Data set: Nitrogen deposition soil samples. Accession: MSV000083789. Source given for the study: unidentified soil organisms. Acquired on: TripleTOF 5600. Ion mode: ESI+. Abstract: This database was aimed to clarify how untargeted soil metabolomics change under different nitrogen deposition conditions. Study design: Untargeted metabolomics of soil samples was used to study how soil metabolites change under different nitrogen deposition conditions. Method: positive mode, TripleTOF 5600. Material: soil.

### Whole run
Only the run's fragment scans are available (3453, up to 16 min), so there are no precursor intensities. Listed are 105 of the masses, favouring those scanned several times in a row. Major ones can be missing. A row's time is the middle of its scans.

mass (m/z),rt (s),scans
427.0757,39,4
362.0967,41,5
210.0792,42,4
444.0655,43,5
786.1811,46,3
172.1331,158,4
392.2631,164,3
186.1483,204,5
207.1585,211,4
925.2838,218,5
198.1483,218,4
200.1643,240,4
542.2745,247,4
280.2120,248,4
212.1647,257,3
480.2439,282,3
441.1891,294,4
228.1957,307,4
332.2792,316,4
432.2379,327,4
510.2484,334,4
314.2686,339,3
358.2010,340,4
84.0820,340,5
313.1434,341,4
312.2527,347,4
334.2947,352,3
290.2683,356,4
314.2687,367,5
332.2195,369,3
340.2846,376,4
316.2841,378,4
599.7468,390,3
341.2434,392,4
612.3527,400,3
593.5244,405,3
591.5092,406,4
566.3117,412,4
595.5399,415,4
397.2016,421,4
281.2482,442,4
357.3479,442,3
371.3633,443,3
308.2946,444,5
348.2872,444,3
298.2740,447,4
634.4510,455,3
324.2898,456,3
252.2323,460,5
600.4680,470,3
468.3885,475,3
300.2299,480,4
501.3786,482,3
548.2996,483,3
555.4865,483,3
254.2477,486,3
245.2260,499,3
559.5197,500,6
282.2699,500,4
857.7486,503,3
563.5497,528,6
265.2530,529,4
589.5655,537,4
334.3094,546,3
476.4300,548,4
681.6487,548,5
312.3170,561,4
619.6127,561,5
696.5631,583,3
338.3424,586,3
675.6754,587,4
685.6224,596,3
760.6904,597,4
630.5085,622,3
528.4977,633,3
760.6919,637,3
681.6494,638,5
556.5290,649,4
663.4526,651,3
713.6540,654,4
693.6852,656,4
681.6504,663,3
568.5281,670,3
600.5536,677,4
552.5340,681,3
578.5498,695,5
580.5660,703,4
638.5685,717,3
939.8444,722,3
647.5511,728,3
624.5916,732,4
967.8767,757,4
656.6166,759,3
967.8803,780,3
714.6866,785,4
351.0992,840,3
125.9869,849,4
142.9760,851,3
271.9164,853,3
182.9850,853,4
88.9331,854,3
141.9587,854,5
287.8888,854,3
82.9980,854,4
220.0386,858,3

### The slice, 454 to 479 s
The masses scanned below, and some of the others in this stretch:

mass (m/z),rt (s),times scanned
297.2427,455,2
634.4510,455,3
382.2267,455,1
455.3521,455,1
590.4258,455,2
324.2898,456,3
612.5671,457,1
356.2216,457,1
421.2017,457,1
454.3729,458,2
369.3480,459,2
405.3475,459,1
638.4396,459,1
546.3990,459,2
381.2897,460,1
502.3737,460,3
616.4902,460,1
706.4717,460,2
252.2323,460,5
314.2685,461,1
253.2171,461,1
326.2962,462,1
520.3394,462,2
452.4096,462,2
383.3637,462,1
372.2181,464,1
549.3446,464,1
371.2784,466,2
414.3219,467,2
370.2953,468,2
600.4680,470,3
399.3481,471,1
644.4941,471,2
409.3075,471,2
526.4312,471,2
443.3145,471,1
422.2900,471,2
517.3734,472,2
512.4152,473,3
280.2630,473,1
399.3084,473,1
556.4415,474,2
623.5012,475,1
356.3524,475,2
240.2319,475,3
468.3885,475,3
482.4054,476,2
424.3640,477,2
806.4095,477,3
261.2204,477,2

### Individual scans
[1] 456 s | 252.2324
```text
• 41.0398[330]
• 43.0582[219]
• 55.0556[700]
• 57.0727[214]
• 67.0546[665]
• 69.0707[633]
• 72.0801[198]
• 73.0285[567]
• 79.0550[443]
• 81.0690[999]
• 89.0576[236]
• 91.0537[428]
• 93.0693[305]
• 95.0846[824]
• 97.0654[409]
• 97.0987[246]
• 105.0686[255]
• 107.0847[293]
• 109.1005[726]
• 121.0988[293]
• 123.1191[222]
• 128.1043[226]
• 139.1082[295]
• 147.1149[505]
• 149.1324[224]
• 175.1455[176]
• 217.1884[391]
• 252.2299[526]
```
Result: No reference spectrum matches. No confident formula. Low-mass fragments fit 149.1324 C11H17+, 109.1005 C8H13+, 107.0847 C8H11+, 97.0654 C6H9O+, 93.0693 C7H9+, 79.0550 C6H7+, 72.0801 C4H10N+, 69.0707 C5H9+, 67.0546 C5H7+.

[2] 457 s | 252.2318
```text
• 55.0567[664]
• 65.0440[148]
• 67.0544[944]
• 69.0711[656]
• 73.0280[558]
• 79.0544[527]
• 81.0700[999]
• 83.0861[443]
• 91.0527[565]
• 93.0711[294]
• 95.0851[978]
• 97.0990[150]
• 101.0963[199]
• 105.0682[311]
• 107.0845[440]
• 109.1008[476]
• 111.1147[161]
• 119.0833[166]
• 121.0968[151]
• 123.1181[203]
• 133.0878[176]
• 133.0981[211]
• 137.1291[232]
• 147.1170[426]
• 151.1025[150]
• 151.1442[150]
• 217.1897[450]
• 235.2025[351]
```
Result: Tentative composition C16H30NO+. This scan alone may not settle the call.

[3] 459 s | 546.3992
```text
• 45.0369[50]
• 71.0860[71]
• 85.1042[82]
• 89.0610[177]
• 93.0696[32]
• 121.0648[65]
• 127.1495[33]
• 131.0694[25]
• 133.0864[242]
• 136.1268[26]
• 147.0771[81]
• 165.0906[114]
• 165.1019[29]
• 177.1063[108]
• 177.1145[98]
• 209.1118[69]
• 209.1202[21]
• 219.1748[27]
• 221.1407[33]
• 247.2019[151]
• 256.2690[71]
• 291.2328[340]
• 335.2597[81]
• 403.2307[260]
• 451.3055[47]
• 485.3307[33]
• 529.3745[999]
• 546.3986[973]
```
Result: Likely formula C29H52O8 ([M+NH4]+, ion C29H56NO8+). Class: Benzene and substituted derivatives.
Chance of each structure for C29H52O8 [M+NH4]+: 0.31 CCCCCCC(C)(C)c1ccc(OCCOCCOCCOCCOCCOCCOCCO)cc1 | 0.15 CCCCCCCCCc1ccc(OCCOCCOCCOCCOCCOCCOCCO)cc1 | 0.05 CCC(C)CCC(CC)c1ccc(OCCOCCOCCOCCOCCOCCOCCO)cc1 | 0.04 CC(C)CCCCCCc1ccc(OCCOCCOCCOCCOCCOCCOCCO)cc1 | 0.45 other
Peaks: 546.3986 C29H56NO8+ precursor | 529.3745 C29H53O8+ (loss of NH3) | 451.3055 C26H43O6+ | 403.2307 C20H35O8+ | 291.2328 C19H31O2+ | 165.0906 C10H13O2+ | 121.0648 C8H9O+ | 71.0860 C5H11+

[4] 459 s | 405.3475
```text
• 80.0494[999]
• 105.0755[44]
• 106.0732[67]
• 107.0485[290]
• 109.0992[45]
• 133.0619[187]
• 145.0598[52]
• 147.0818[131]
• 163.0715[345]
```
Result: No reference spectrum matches. No confident formula. Low-mass fragments fit 145.0598 C5H9N2O3+, 80.0494 C5H6N+.

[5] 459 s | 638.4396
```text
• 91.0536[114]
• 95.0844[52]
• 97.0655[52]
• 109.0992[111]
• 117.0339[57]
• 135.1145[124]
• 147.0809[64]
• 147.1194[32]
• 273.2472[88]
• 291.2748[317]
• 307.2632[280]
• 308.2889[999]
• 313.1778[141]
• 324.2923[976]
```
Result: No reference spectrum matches. No confident formula. Low-mass fragments fit 97.0655 C6H9O+, 91.0536 C7H7+.

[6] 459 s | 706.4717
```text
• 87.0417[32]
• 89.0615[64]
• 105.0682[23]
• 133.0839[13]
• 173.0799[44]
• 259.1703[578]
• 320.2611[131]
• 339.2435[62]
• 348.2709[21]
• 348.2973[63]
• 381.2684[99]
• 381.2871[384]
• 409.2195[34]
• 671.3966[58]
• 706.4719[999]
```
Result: Tentative composition C36H68NO12+. The call may need more than this one scan.
Peaks: 706.4719 C36H68NO12+ precursor | 381.2871 C22H39NO4+• | 381.2684 C25H35NO2+• | 259.1703 C17H23O2+ | 173.0799 C8H13O4+

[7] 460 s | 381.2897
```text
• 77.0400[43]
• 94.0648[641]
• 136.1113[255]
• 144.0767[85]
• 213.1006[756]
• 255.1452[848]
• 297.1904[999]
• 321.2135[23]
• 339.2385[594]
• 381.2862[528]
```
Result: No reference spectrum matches. No confident formula. Low-mass fragments fit 136.1113 C9H14N+, 94.0648 C6H8N+.

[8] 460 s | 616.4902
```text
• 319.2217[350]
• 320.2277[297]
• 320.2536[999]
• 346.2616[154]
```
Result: Tentative composition C31H68NO10+. What was isolated is the M+2 isotope of that ion.

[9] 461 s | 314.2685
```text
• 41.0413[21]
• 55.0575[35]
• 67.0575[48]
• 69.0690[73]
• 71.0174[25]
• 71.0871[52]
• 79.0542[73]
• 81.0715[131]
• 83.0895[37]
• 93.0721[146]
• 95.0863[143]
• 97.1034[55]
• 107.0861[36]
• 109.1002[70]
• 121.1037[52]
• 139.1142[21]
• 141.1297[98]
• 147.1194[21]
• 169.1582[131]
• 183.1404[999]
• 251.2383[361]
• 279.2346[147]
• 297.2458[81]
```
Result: Ion formula C18H36NO3+; adduct and structure open. This scan alone may not settle the call. Much of the strong signal is not assigned to this ion.

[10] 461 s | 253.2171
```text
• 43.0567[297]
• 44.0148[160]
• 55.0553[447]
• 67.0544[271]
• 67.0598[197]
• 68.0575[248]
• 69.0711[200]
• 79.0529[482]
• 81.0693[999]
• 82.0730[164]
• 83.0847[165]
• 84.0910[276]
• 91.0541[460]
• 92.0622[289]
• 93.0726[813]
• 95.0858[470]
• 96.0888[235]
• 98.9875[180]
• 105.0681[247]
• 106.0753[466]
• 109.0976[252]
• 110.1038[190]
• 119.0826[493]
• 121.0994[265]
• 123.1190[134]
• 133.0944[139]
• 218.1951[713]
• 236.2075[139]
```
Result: Tentative composition C16H29O2+. Much of the strong signal is not assigned to this ion.

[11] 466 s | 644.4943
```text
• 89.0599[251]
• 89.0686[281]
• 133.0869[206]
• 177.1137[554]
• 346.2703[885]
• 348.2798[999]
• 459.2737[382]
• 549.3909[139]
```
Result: Ion formula C32H70NO11+; adduct and structure open.
Peaks: 348.2798 C26H36+• | 177.1137 C11H15NO+• | 133.0869 C6H13O3+ | 89.0599 C4H9O2+

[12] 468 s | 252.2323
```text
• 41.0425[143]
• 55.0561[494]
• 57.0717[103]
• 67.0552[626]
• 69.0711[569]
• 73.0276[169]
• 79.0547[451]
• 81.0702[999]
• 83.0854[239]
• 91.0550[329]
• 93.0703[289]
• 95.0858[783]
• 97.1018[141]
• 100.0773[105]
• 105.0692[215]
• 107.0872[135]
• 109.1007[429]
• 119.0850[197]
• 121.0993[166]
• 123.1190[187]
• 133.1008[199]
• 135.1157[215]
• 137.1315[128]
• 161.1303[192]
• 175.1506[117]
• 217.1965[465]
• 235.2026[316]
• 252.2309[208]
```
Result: Ion formula C16H30NO+; adduct and structure open. Class: Fatty Acyls.
Peaks: 252.2309 C16H30NO+ precursor | 137.1315 C10H17+ | 135.1157 C10H15+ | 133.1008 C10H13+ | 119.0850 C9H11+ | 109.1007 C8H13+ | 105.0692 C8H9+ | 97.1018 C7H13+ | 95.0858 C7H11+ | 93.0703 C7H9+ | 91.0550 C7H7+ | 83.0854 C6H11+ | 81.0702 C6H9+ | 79.0547 C6H7+ | 67.0552 C5H7+

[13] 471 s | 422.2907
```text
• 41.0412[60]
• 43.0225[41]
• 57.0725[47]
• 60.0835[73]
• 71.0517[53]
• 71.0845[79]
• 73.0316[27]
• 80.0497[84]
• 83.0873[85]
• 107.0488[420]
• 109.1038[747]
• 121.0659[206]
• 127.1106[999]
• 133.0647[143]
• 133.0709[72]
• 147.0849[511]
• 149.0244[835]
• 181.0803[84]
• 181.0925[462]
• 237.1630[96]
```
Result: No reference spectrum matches. No confident formula. Low-mass fragments fit 80.0497 C5H6N+, 71.0845 C5H11+.

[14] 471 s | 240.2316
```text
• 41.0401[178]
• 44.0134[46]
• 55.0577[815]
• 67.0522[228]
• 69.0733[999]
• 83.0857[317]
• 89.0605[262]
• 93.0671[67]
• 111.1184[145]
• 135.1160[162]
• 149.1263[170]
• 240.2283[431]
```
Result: Tentative composition C15H30NO+. Much of the strong signal is not assigned to this ion.

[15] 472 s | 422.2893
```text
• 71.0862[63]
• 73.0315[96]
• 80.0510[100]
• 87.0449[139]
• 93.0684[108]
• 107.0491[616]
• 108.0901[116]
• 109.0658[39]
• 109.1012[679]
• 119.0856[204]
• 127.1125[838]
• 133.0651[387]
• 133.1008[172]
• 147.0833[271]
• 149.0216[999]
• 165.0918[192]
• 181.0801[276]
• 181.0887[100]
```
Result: Likely formula C24H36O5 ([M+NH4]+, ion C24H40NO5+).
Peaks: 181.0887 C13H11N+• | 165.0918 C10H13O2+ | 133.1008 C10H13+ | 133.0651 C9H9O+ | 127.1125 C8H15O+ | 119.0856 C9H11+ | 109.1012 C8H13+ | 107.0491 C7H7O+ | 87.0449 C4H7O2+ | 71.0862 C5H11+

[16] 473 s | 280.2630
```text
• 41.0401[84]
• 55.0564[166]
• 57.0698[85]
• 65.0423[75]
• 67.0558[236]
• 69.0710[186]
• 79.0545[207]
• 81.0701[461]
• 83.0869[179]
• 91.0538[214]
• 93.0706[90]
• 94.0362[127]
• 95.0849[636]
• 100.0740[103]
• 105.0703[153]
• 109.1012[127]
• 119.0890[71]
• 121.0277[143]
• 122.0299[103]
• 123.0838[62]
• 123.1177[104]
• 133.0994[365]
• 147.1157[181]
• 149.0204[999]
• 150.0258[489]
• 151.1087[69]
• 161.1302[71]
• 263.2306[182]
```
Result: Ion formula C18H34NO+; adduct and structure open. This scan alone may not settle the call. Much of the strong signal is not assigned to this ion.

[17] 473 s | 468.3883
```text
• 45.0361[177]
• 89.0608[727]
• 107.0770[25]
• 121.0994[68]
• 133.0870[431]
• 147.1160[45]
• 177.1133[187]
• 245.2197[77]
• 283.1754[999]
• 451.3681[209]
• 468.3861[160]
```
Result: Ion formula C24H54NO7+; adduct and structure open. This scan alone may not settle the call.

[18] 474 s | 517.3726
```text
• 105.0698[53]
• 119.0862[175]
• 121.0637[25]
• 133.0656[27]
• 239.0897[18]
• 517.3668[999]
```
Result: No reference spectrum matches. Ranked ion formulas (unconfirmed): C28H53O8+, score 0.56. If right, neutral C28H52O8, [M+H]+. If C28H53O8+: assigned product ions: 239.0897 C12H15O5+, 133.0656 C9H9O+, 121.0637 C8H9O+, 119.0862 C9H11+, 105.0698 C8H9+.

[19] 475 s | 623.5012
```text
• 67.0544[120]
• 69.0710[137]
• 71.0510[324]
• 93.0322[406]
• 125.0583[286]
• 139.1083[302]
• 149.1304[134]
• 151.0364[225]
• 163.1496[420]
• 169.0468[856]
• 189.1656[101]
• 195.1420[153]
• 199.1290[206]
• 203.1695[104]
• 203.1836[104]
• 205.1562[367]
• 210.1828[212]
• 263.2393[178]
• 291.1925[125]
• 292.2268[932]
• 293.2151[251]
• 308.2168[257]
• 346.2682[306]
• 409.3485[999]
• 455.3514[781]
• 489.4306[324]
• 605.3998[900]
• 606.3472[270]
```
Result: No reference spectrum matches. No confident formula. Low-mass fragments fit 67.0544 C5H7+.

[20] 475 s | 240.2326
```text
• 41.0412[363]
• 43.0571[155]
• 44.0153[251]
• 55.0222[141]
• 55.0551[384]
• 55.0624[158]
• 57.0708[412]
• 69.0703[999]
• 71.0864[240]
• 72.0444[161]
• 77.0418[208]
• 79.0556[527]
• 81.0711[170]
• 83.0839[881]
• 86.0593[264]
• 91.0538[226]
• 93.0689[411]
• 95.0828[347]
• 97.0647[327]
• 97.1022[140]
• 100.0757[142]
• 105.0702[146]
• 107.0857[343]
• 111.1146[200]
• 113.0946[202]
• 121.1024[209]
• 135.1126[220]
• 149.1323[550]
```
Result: Ion formula C15H30NO+; adduct and structure open. This scan alone may not settle the call.

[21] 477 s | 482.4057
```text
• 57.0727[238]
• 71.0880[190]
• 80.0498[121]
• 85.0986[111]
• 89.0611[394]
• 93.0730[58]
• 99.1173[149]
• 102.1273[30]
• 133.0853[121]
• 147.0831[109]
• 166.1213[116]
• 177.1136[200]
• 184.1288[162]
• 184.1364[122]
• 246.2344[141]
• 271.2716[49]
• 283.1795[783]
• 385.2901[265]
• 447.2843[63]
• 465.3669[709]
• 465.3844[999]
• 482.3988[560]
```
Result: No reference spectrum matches. No confident formula. Low-mass fragments fit 99.1173 C7H15+, 80.0498 C5H6N+.

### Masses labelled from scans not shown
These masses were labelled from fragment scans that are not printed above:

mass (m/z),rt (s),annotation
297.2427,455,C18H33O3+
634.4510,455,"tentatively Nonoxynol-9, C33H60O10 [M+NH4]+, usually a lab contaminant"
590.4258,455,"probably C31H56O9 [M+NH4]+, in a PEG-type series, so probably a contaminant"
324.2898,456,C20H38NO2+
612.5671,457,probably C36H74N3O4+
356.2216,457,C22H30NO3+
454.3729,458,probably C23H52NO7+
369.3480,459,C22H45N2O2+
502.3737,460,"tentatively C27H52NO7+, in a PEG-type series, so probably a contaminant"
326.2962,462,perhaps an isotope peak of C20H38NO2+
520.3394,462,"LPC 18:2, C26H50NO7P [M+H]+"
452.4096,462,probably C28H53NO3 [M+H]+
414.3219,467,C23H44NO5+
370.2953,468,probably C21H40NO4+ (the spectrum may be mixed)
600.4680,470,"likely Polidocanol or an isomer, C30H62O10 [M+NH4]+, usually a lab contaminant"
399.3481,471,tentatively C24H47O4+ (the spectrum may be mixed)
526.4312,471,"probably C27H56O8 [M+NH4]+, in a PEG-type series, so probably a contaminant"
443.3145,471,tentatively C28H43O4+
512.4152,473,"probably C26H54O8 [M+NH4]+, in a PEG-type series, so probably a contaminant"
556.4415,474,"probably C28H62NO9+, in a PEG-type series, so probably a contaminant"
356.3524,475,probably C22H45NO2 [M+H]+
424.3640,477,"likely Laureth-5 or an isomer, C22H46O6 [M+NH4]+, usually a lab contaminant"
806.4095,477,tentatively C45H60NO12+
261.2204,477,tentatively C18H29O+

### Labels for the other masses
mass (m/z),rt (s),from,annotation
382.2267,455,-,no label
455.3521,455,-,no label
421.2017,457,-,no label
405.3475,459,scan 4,no label
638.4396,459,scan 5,no label
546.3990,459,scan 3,"probably C29H52O8 [M+NH4]+, in a PEG-type series, so probably a contaminant"
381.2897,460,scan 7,no label
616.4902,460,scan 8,perhaps an isotope peak of C31H68NO10+
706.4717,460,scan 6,tentatively C36H68NO12+
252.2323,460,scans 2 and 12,tentatively C16H30NO+
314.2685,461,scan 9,probably C18H36NO3+ (the spectrum may be mixed)
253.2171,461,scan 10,tentatively C16H29O2+ (the spectrum may be mixed)
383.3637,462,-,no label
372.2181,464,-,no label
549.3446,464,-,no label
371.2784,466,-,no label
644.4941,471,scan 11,"C32H70NO11+, in a PEG-type series, so probably a contaminant"
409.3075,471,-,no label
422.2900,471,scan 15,probably C24H36O5 [M+NH4]+
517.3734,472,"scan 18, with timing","probably [M+Na]+ of the molecule that gives 512.4152 (C26H54O8), in a PEG-type series, so probably a contaminant"
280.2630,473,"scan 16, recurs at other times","probably C18H34NO+ (the spectrum may be mixed) (perhaps background, or a peak's tail)"
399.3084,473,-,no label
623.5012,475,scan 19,no label
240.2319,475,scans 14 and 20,tentatively C15H30NO+ (the spectrum may be mixed)
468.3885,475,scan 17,"probably C24H54NO7+, in a PEG-type series, so probably a contaminant"
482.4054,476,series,"likely an ethoxylated polymer, one of a series 44.026 Da apart in neutral mass"

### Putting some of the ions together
- At 473 s, 2 masses probably come from one molecule, C26H54O8, in a PEG-type series, so probably a contaminant: 512.4152 [M+NH4]+ and 517.3734 [M+Na]+.